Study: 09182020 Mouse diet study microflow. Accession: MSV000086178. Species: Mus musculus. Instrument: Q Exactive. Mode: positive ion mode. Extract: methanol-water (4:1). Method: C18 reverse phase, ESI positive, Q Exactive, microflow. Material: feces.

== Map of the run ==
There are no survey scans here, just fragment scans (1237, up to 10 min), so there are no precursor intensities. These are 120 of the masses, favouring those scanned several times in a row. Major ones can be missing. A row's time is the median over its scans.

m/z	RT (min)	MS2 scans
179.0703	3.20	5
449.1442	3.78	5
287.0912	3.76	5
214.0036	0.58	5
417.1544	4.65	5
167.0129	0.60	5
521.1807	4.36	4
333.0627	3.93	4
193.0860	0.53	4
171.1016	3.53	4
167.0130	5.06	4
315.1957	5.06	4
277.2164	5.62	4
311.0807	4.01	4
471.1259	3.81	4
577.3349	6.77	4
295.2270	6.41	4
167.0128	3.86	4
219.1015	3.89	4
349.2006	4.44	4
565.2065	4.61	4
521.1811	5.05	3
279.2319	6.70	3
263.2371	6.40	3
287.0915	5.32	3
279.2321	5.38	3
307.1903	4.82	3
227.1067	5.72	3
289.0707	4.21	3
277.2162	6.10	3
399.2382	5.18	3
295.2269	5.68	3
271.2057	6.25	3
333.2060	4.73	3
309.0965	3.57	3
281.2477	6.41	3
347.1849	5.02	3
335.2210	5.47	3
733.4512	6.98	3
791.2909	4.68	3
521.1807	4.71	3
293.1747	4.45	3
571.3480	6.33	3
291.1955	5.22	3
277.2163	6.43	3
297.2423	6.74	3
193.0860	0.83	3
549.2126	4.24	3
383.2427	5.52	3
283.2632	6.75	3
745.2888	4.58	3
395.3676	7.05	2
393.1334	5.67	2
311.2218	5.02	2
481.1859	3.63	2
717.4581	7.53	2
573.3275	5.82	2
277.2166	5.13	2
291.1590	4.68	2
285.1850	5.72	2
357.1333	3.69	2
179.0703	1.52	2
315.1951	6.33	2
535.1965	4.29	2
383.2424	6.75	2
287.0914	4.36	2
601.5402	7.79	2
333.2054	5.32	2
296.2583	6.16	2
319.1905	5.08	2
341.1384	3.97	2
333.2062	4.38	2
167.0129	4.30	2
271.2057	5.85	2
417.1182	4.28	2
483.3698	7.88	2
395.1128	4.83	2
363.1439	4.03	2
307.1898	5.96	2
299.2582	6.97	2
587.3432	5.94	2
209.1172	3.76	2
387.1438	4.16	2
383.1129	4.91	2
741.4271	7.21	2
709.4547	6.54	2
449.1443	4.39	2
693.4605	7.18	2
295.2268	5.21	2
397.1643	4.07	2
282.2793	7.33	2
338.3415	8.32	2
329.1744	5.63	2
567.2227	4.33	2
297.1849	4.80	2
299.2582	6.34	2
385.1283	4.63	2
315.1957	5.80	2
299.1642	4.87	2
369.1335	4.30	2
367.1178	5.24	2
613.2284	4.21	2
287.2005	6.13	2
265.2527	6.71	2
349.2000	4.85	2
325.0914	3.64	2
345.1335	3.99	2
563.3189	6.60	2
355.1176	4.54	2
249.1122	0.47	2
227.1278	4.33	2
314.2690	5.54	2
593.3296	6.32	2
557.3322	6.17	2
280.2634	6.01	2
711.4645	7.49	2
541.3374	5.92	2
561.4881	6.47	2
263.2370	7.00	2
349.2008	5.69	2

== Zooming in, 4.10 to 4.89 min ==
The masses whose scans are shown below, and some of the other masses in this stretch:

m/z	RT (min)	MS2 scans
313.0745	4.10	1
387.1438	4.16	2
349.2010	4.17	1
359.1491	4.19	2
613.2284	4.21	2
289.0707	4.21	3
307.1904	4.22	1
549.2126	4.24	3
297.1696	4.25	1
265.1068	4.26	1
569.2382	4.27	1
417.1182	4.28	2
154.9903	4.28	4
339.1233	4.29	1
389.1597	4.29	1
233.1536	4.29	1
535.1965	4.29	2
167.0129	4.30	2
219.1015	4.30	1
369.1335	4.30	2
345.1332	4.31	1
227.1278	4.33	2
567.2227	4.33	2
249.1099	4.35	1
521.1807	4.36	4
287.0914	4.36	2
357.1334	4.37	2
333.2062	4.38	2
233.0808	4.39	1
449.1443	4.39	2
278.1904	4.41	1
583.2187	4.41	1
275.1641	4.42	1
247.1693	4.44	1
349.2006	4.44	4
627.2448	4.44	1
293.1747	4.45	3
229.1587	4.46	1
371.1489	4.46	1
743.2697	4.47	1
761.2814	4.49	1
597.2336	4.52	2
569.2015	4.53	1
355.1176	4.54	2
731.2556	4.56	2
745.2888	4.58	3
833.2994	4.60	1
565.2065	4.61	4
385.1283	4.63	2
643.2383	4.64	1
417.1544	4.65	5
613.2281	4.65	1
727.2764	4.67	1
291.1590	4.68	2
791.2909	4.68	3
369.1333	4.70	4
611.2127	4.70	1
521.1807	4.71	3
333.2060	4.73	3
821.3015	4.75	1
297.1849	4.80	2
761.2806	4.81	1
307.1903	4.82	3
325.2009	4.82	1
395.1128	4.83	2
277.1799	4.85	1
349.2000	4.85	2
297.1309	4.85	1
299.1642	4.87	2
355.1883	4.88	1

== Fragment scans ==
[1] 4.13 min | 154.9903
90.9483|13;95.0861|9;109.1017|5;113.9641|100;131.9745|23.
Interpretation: Reads as iron adduct ion (FeC4H7N2O+).

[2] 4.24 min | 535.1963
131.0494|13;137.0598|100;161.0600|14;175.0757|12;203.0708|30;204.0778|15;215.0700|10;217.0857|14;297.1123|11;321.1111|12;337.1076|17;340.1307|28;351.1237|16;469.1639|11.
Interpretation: [M+H]+ of C30H30O9; a weak lead is COc1cc(C2Oc3c(OC)cc(C4Oc5c(OC)cc(C=CC=O)cc5C4CO)cc3C2CO)ccc1O or something close to it.
Candidates for C30H30O9 [M+H]+, with the chance of each:
  0.43 COc1cc(C2Oc3c(OC)cc(C4Oc5c(OC)cc(C=CC=O)cc5C4CO)cc3C2CO)ccc1O
  0.57 something else
Peak assignments:
  351.1237: C21H19O5+
  340.1307: C20H20O5+•
  337.1076: C20H17O5+
  297.1123: C18H17O4+
  217.0857: C13H13O3+
  215.0700: C13H11O3+
  204.0778: C12H12O3+•
  203.0708: C12H11O3+
  175.0757: C11H11O2+
  161.0600: C10H9O2+
  137.0598: C8H9O2+
  131.0494: C9H7O+

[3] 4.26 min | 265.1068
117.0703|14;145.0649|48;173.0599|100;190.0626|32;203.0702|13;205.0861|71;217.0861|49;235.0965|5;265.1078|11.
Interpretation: The ion is C14H17O5+.
Peak assignments:
  265.1078: C14H17O5+ (precursor)
  235.0965: C13H15O4+ (loss of CH2O)
  217.0861: C13H13O3+ (loss of CH4O2)
  205.0861: C12H13O3+ (loss of C2H4O2)
  203.0702: C12H11O3+ (loss of C2H6O2)
  190.0626: C11H10O3+•
  173.0599: C11H9O2+ (loss of C3H8O3)
  145.0649: C10H9O+
  117.0703: C9H9+

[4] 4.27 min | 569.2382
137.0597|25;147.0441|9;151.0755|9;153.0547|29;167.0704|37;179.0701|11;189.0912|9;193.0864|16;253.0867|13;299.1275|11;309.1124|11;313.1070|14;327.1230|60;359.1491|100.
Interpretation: The ion is C31H37O10+.
Peak assignments:
  359.1491: C20H23O6+
  327.1230: C19H19O5+
  313.1070: C18H17O5+
  309.1124: C19H17O4+
  299.1275: C18H19O4+
  253.0867: C16H13O3+
  193.0864: C11H13O3+
  189.0912: C12H13O2+
  179.0701: C10H11O3+
  167.0704: C9H11O3+
  153.0547: C8H9O3+
  151.0755: C9H11O2+
  147.0441: C9H7O2+
  137.0597: C8H9O2+

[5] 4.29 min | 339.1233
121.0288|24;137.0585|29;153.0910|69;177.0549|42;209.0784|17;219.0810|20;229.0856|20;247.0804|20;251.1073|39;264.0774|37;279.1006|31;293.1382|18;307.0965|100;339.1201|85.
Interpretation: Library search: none. Formula candidates: C20H19O5+ 0.89. Assuming C20H19O5+: assigned product ions: 307.0965 C19H15O4+, 251.1073 C17H15O2+, 229.0856 C14H13O3+, 219.0810 C16H11O+, 177.0549 C10H9O3+, 153.0910 C9H13O2+, 121.0288 C7H5O2+. Neutral losses: CH4O to 307.0965.

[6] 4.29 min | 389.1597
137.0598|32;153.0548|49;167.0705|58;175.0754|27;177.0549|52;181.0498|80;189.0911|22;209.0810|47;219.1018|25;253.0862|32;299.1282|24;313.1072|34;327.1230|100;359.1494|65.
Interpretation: The ion is C21H25O7+.
Peak assignments:
  359.1494: C20H23O6+ (loss of CH2O)
  327.1230: C19H19O5+ (loss of C2H6O2)
  313.1072: C18H17O5+ (loss of C3H8O2)
  299.1282: C18H19O4+ (loss of C3H6O3)
  253.0862: C16H13O3+
  219.1018: C13H15O3+
  209.0810: C11H13O4+
  189.0911: C12H13O2+
  181.0498: C9H9O4+
  177.0549: C10H9O3+
  175.0754: C11H11O2+
  167.0705: C9H11O3+
  153.0548: C8H9O3+
  137.0598: C8H9O2+

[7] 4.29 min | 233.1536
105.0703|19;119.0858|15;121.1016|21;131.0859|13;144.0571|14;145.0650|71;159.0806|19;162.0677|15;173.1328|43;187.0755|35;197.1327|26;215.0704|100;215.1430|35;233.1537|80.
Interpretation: The ion is C15H21O2+.
Peak assignments:
  233.1537: C15H21O2+ (precursor)
  215.1430: C15H19O+ (loss of H2O)
  197.1327: C15H17+ (loss of 2 H2O)
  173.1328: C13H17+ (loss of C2H4O2)
  162.0677: C10H10O2+•
  159.0806: C11H11O+ (loss of C4H10O)
  145.0650: C10H9O+ (loss of C5H12O)
  144.0571: C10H8O+•
  131.0859: C10H11+
  119.0858: C9H11+
  105.0703: C8H9+

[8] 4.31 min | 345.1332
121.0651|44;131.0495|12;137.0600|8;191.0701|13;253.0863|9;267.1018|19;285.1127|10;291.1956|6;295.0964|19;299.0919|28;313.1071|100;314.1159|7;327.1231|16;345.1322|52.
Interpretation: C19H21O6+; most likely C19H20O6 as [M+H]+. No structure assigned.
Peak assignments:
  345.1322: C19H21O6+ (precursor)
  327.1231: C19H19O5+ (loss of H2O)
  313.1071: C18H17O5+ (loss of CH4O)
  299.0919: C17H15O5+ (loss of C2H6O)
  295.0964: C18H15O4+
  285.1127: C17H17O4+ (loss of C2H4O2)
  267.1018: C17H15O3+ (loss of C2H6O3)
  253.0863: C16H13O3+ (loss of C3H8O3)
  191.0701: C11H11O3+
  137.0600: C8H9O2+
  131.0495: C9H7O+
  121.0651: C8H9O+

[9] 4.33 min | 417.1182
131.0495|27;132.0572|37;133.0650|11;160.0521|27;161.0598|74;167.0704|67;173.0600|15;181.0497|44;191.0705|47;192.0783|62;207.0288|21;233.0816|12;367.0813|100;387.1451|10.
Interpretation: [M+H]+ of C21H20O9; a weak lead is Cleomiscosin C, COc1cc(C2Oc3c(OC)cc4ccc(=O)oc4c3OC2CO)cc(OC)c1O or something close to it.
Candidates for C21H20O9 [M+H]+, with the chance of each:
  0.23 Cleomiscosin C, COc1cc(C2Oc3c(OC)cc4ccc(=O)oc4c3OC2CO)cc(OC)c1O
  0.10 Clemiscosin D, COc1cc(C2Oc3c(c(OC)cc4ccc(=O)oc34)OC2CO)cc(OC)c1O
  0.04 Aleuritin, COc1cc(C2Oc3c(OC)cc4oc(=O)ccc4c3OC2CO)cc(OC)c1O
  0.63 something else
Peak assignments:
  367.0813: C20H15O7+
  233.0816: C13H13O4+
  207.0288: C10H7O5+
  192.0783: C11H12O3+•
  191.0705: C11H11O3+
  181.0497: C9H9O4+
  173.0600: C11H9O2+
  167.0704: C9H11O3+
  161.0598: C10H9O2+
  160.0521: C10H8O2+•
  133.0650: C9H9O+
  132.0572: C9H8O+•
  131.0495: C9H7O+

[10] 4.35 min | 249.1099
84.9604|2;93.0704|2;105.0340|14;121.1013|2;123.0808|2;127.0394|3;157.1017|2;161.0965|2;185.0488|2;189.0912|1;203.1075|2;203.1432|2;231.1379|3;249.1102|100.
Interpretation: C12H18NaO4+; most likely C12H18O4 as [M+Na]+. No structure assigned. This ion alone may not settle the call.
Peak assignments:
  249.1102: C12H18NaO4+ (precursor)
  189.0912: C12H13O2+
  161.0965: C11H13O+
  157.1017: C12H13+
  127.0394: C6H7O3+
  123.0808: C8H11O+
  105.0340: C7H5O+
  93.0704: C7H9+

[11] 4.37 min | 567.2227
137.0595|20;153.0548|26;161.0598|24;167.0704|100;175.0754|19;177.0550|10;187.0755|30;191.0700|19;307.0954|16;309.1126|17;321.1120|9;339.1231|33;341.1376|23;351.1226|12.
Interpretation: Best ion formula, uncertain: C31H35O10+.
Peak assignments:
  351.1226: C21H19O5+
  339.1231: C20H19O5+
  321.1120: C20H17O4+
  309.1126: C19H17O4+
  191.0700: C11H11O3+
  187.0755: C12H11O2+
  177.0550: C10H9O3+
  175.0754: C11H11O2+
  167.0704: C9H11O3+
  161.0598: C10H9O2+
  153.0548: C8H9O3+
  137.0595: C8H9O2+

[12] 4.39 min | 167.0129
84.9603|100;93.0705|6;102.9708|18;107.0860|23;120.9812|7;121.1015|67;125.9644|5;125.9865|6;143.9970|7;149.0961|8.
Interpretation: Likely inorganic or metal-containing ion. A better scan would help confirm this.

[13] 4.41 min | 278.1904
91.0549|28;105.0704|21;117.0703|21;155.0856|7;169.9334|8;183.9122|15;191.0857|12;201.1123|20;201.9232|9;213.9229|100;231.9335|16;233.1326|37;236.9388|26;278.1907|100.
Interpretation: The ion is C20H24N+.

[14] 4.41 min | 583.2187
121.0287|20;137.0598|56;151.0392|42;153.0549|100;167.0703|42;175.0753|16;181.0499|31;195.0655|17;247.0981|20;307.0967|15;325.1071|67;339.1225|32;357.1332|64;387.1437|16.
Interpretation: Best ion formula, uncertain: C31H35O11+.
Peak assignments:
  387.1437: C21H23O7+
  357.1332: C20H21O6+
  339.1225: C20H19O5+
  325.1071: C19H17O5+
  307.0967: C19H15O4+
  195.0655: C10H11O4+
  181.0499: C9H9O4+
  175.0753: C11H11O2+
  167.0703: C9H11O3+
  153.0549: C8H9O3+
  151.0392: C8H7O3+
  137.0598: C8H9O2+
  121.0287: C7H5O2+

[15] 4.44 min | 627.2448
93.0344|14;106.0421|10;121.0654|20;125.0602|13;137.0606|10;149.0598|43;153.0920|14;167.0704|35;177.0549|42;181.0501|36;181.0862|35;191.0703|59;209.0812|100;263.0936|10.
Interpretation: Best ion formula, uncertain: C33H39O12+.
Peak assignments:
  209.0812: C11H13O4+
  191.0703: C11H11O3+
  181.0862: C10H13O3+
  181.0501: C9H9O4+
  177.0549: C10H9O3+
  167.0704: C9H11O3+
  153.0920: C9H13O2+
  149.0598: C9H9O2+
  137.0606: C8H9O2+
  125.0602: C7H9O2+
  121.0654: C8H9O+
  93.0344: C6H5O+

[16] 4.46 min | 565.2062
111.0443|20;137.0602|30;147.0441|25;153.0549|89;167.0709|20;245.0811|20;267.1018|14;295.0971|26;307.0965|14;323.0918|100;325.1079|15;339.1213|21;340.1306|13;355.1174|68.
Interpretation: C31H33O10+; most likely C31H32O10 as [M+H]+. No structure assigned.
Peak assignments:
  355.1174: C20H19O6+
  340.1306: C20H20O5+•
  325.1079: C19H17O5+
  323.0918: C19H15O5+
  307.0965: C19H15O4+
  295.0971: C18H15O4+
  267.1018: C17H15O3+
  245.0811: C14H13O4+
  167.0709: C9H11O3+
  153.0549: C8H9O3+
  147.0441: C9H7O2+
  137.0602: C8H9O2+
  111.0443: C6H7O2+

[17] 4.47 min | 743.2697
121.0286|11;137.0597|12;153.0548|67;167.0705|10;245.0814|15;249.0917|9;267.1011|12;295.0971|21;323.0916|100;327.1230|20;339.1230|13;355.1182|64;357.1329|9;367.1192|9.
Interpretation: Best ion formula, uncertain: C41H43O13+. This ion alone may not settle the call.
Peak assignments:
  367.1192: C21H19O6+
  355.1182: C20H19O6+
  339.1230: C20H19O5+
  327.1230: C19H19O5+
  323.0916: C19H15O5+
  295.0971: C18H15O4+
  249.0917: C17H13O2+
  245.0814: C14H13O4+
  167.0705: C9H11O3+
  153.0548: C8H9O3+
  137.0597: C8H9O2+
  121.0286: C7H5O2+

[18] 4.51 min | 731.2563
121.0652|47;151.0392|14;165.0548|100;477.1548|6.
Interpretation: Best ion formula, uncertain: C36H43O16+.
Peak assignments:
  477.1548: C27H25O8+
  165.0548: C9H9O3+
  151.0392: C8H7O3+
  121.0652: C8H9O+

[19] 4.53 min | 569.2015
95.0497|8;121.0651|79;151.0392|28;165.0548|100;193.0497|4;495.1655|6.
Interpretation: Best ion formula, uncertain: C30H33O11+.
Peak assignments:
  495.1655: C27H27O9+ (loss of C3H6O2)
  193.0497: C10H9O4+
  165.0548: C9H9O3+
  151.0392: C8H7O3+
  121.0651: C8H9O+
  95.0497: C6H7O+

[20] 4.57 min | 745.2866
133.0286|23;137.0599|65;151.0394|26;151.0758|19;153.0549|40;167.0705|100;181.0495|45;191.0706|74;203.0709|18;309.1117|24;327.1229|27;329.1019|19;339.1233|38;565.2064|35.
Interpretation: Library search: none. Formula candidates: C41H45O13+ 0.38. By mass alone: 153.0549 C8H9O3+, 151.0758 C9H11O2+, 137.0599 C8H9O2+.

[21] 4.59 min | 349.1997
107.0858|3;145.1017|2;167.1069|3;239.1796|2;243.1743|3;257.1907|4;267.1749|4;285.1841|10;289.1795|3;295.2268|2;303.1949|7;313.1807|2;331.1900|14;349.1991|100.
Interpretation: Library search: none. No formula scored well. Neutral losses: H2O to 331.1900, CH2O2 to 303.1949, C2H4O2 to 289.1795, CH2O2 + H2O to 285.1841. By mass alone: 167.1069 C10H15O2+, 145.1017 C11H13+, 107.0858 C8H11+.

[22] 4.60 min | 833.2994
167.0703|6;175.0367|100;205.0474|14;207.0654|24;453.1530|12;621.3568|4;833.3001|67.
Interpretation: C42H50NaO16+; most likely C42H50O16 as [M+Na]+. No structure assigned.
Candidates for C42H50O16 [M+Na]+, with the chance of each:
  0.22 COc1cc(C(O)C(CO)Oc2c(OC)cc(C3OCC4C(c5cc(OC)c(OC(CO)C(O)c6ccc(O)c(OC)c6)c(OC)c5)OCC34)cc2OC)ccc1O
  0.06 COc1cc(C(O)C(CO)Oc2ccc(C(O)C(CO)Oc3c(OC)cc(C4OCC5C(c6cc(OC)c(O)c(OC)c6)OCC45)cc3OC)cc2OC)ccc1O
  0.05 COc1cc(C(O)C(CO)Oc2c(OC)cc(C(O)C(CO)Oc3c(OC)cc(C4Oc5c(OC)cc(C=CCO)cc5C4CO)cc3OC)cc2OC)ccc1O
  0.04 COc1cc(C(O)C(CO)Oc2c(OC)cc(C3OCC4C(c5cc(OC)c(OC(CO)C(O)c6cccc(O)c6OC)c(OC)c5)OCC34)cc2OC)ccc1O
  0.63 something else
Peak assignments:
  833.3001: C42H50NaO16+ (precursor)
  453.1530: C23H26NaO8+
  207.0654: C11H11O4+
  205.0474: C9H10NaO4+
  175.0367: C8H8NaO3+
  167.0703: C9H11O3+

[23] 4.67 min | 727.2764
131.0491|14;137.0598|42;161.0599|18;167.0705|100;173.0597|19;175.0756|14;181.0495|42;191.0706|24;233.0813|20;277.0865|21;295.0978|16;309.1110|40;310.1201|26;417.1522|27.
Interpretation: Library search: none. No formula scored well. By mass alone: 131.0491 C9H7O+.

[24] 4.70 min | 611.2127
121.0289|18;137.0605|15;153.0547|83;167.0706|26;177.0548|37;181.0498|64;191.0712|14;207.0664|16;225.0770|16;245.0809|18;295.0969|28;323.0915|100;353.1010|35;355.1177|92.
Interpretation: C32H35O12+; most likely C32H34O12 as [M+H]+. No structure assigned.
Candidates for C32H34O12 [M+H]+, with the chance of each:
  0.12 COc1cc(C(=O)C(CO)Oc2c(OC)cc(C3Oc4c(OC)cc(C=CC=O)cc4C3CO)cc2OC)cc(OC)c1O (in silico)
  0.88 something else
Peak assignments:
  355.1177: C20H19O6+
  323.0915: C19H15O5+
  295.0969: C18H15O4+
  245.0809: C14H13O4+
  225.0770: C11H13O5+
  207.0664: C11H11O4+
  191.0712: C11H11O3+
  181.0498: C9H9O4+
  177.0548: C10H9O3+
  167.0706: C9H11O3+
  153.0547: C8H9O3+
  137.0605: C8H9O2+
  121.0289: C7H5O2+

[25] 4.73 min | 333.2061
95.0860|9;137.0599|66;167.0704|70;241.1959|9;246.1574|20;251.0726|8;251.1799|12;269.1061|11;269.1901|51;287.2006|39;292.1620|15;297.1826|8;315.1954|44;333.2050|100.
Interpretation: The ion is C20H29O4+.
Peak assignments:
  333.2050: C20H29O4+ (precursor)
  315.1954: C20H27O3+ (loss of H2O)
  287.2006: C19H27O2+ (loss of CH2O2)
  269.1901: C19H25O+ (loss of CH2O2 + H2O)
  251.1799: C19H23+
  241.1959: C18H25+ (loss of C2H4O4)
  167.0704: C9H11O3+
  137.0599: C8H9O2+
  95.0860: C7H11+

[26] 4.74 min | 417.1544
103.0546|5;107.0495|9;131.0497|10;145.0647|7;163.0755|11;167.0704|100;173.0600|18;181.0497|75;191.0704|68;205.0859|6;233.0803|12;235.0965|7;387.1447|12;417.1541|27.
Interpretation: The ion is C22H25O8+.
Peak assignments:
  417.1541: C22H25O8+ (precursor)
  387.1447: C21H23O7+ (loss of CH2O)
  235.0965: C13H15O4+
  205.0859: C12H13O3+
  191.0704: C11H11O3+
  181.0497: C9H9O4+
  173.0600: C11H9O2+
  167.0704: C9H11O3+
  163.0755: C10H11O2+
  145.0647: C10H9O+
  131.0497: C9H7O+
  107.0495: C7H7O+
  103.0546: C8H7+

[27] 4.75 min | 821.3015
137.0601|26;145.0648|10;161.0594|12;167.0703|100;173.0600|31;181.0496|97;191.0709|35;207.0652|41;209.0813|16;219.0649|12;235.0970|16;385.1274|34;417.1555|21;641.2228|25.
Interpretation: Best ion formula, uncertain: C43H49O16+.
Peak assignments:
  641.2228: C33H37O13+
  417.1555: C22H25O8+
  235.0970: C13H15O4+
  219.0649: C12H11O4+
  209.0813: C11H13O4+
  207.0652: C11H11O4+
  191.0709: C11H11O3+
  181.0496: C9H9O4+
  173.0600: C11H9O2+
  167.0703: C9H11O3+
  161.0594: C10H9O2+
  145.0648: C10H9O+
  137.0601: C8H9O2+

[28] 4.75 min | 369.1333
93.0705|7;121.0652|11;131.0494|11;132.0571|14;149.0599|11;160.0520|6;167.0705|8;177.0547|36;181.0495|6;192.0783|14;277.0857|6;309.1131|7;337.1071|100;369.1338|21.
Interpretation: The ion is C21H21O6+.
Peak assignments:
  369.1338: C21H21O6+ (precursor)
  337.1071: C20H17O5+ (loss of CH4O)
  309.1131: C19H17O4+ (loss of C2H4O2)
  277.0857: C18H13O3+ (loss of C3H8O3)
  192.0783: C11H12O3+•
  181.0495: C9H9O4+
  177.0547: C10H9O3+
  167.0705: C9H11O3+
  149.0599: C9H9O2+
  132.0571: C9H8O+•
  131.0494: C9H7O+
  121.0652: C8H9O+
  93.0705: C7H9+

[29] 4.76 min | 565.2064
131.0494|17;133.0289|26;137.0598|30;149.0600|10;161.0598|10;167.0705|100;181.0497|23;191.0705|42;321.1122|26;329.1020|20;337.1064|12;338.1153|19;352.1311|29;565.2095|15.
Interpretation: The ion is C31H33O10+.
Peak assignments:
  565.2095: C31H33O10+ (precursor)
  352.1311: C21H20O5+•
  338.1153: C20H18O5+•
  329.1020: C18H17O6+
  321.1122: C20H17O4+
  191.0705: C11H11O3+
  181.0497: C9H9O4+
  167.0705: C9H11O3+
  161.0598: C10H9O2+
  149.0600: C9H9O2+
  137.0598: C8H9O2+
  133.0289: C8H5O2+
  131.0494: C9H7O+

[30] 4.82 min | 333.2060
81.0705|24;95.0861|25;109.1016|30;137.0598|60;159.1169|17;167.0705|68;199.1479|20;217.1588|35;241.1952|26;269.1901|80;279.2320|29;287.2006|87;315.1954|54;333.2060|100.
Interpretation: The ion is C20H29O4+.
Peak assignments:
  333.2060: C20H29O4+ (precursor)
  315.1954: C20H27O3+ (loss of H2O)
  287.2006: C19H27O2+ (loss of CH2O2)
  269.1901: C19H25O+ (loss of CH2O2 + H2O)
  241.1952: C18H25+ (loss of C2H4O4)
  217.1588: C15H21O+
  199.1479: C15H19+
  167.0705: C9H11O3+
  159.1169: C12H15+
  137.0598: C8H9O2+
  109.1016: C8H13+
  95.0861: C7H11+
  81.0705: C6H9+

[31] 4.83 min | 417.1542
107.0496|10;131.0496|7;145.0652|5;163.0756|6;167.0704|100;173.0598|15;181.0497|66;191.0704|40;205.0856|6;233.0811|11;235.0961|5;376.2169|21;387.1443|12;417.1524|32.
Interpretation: The ion is C22H25O8+.
Peak assignments:
  417.1524: C22H25O8+ (precursor)
  387.1443: C21H23O7+ (loss of CH2O)
  235.0961: C13H15O4+
  233.0811: C13H13O4+
  205.0856: C12H13O3+
  191.0704: C11H11O3+
  181.0497: C9H9O4+
  173.0598: C11H9O2+
  167.0704: C9H11O3+
  163.0756: C10H11O2+
  145.0652: C10H9O+
  131.0496: C9H7O+
  107.0496: C7H7O+

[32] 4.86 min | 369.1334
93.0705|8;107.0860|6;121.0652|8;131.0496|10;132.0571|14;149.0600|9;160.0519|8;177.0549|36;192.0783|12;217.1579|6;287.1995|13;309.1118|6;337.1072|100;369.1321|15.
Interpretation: C21H21O6+; most likely C21H20O6 as [M+H]+. No structure assigned.
Peak assignments:
  369.1321: C21H21O6+ (precursor)
  337.1072: C20H17O5+ (loss of CH4O)
  192.0783: C11H12O3+•
  177.0549: C10H9O3+
  149.0600: C9H9O2+
  132.0571: C9H8O+•
  131.0496: C9H7O+
  121.0652: C8H9O+
  107.0860: C8H11+
  93.0705: C7H9+

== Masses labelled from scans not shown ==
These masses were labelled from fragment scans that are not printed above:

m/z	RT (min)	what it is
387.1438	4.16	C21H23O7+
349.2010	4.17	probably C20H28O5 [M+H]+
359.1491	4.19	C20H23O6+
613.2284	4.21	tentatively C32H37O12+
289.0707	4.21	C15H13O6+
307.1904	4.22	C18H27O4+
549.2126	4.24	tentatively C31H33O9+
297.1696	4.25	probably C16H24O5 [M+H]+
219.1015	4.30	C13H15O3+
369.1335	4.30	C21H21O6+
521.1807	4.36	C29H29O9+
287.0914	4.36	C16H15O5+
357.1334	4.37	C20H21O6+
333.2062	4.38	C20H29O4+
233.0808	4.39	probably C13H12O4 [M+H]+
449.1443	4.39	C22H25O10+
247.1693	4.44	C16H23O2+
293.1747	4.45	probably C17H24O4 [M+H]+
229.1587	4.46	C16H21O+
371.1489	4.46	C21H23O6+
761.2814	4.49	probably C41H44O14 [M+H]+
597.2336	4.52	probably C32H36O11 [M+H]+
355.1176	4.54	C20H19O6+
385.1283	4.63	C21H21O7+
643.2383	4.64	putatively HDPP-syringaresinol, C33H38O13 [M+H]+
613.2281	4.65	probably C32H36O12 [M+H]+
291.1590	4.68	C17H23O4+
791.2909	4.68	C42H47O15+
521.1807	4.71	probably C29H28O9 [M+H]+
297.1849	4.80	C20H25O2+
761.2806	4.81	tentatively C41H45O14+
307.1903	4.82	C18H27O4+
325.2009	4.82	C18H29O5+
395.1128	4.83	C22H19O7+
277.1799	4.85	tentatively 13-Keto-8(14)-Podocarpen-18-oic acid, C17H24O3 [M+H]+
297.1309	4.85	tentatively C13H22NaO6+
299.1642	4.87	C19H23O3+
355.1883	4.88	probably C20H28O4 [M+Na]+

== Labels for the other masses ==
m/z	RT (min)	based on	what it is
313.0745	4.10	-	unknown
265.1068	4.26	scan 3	C14H17O5+
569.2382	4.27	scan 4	C31H37O10+
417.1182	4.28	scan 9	tentatively Cleomiscosin C or an isomer, C21H20O9 [M+H]+
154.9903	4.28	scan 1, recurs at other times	probably an iron adduct ion (perhaps background, or a peak's tail)
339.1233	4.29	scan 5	unknown
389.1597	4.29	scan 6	C21H25O7+
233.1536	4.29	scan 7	C15H21O2+
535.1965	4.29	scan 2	tentatively COc1cc(C2Oc3c(OC)cc(C4Oc5c(OC)cc(C=CC=O)cc5C4CO)cc3C2CO)ccc1O or an isomer, C30H30O9 [M+H]+
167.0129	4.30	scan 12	probably an inorganic or metal-containing ion
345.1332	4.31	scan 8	probably C19H20O6 [M+H]+
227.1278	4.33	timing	probably [M+H]+ of the molecule that gives 249.1099 (C12H18O4)
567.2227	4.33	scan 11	tentatively C31H35O10+
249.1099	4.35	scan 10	probably C12H18O4 [M+Na]+
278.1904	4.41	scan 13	probably C20H24N+
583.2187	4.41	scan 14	tentatively C31H35O11+
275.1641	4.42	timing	probably [M+H-H2O]+ of the molecule that gives 293.1747 (C17H24O4)
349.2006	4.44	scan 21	unknown
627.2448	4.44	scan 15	tentatively C33H39O12+
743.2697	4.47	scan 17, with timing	probably [M+H-H2O]+ of the molecule that gives 761.2814 (C41H44O14)
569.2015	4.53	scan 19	tentatively C30H33O11+
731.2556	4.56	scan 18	tentatively C36H43O16+
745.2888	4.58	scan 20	unknown
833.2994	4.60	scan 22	probably C42H50O16 [M+Na]+
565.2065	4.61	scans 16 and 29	probably C31H32O10 [M+H]+
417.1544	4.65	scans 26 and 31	C22H25O8+
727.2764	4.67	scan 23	unknown
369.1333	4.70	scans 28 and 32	probably C21H20O6 [M+H]+
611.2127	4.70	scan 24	probably C32H34O12 [M+H]+
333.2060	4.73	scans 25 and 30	C20H29O4+
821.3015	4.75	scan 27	tentatively C43H49O16+
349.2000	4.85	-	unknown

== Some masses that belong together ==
- At 4.35 min, 2 masses probably come from one molecule, C12H18O4: 249.1099 [M+Na]+ and 227.1278 [M+H]+.
- At 4.45 min, 2 masses probably come from one molecule, C17H24O4: 293.1747 [M+H]+ and 275.1641 [M+H-H2O]+.
- At 4.49 min, 2 masses probably come from one molecule, C41H44O14: 761.2814 [M+H]+ and 743.2697 [M+H-H2O]+.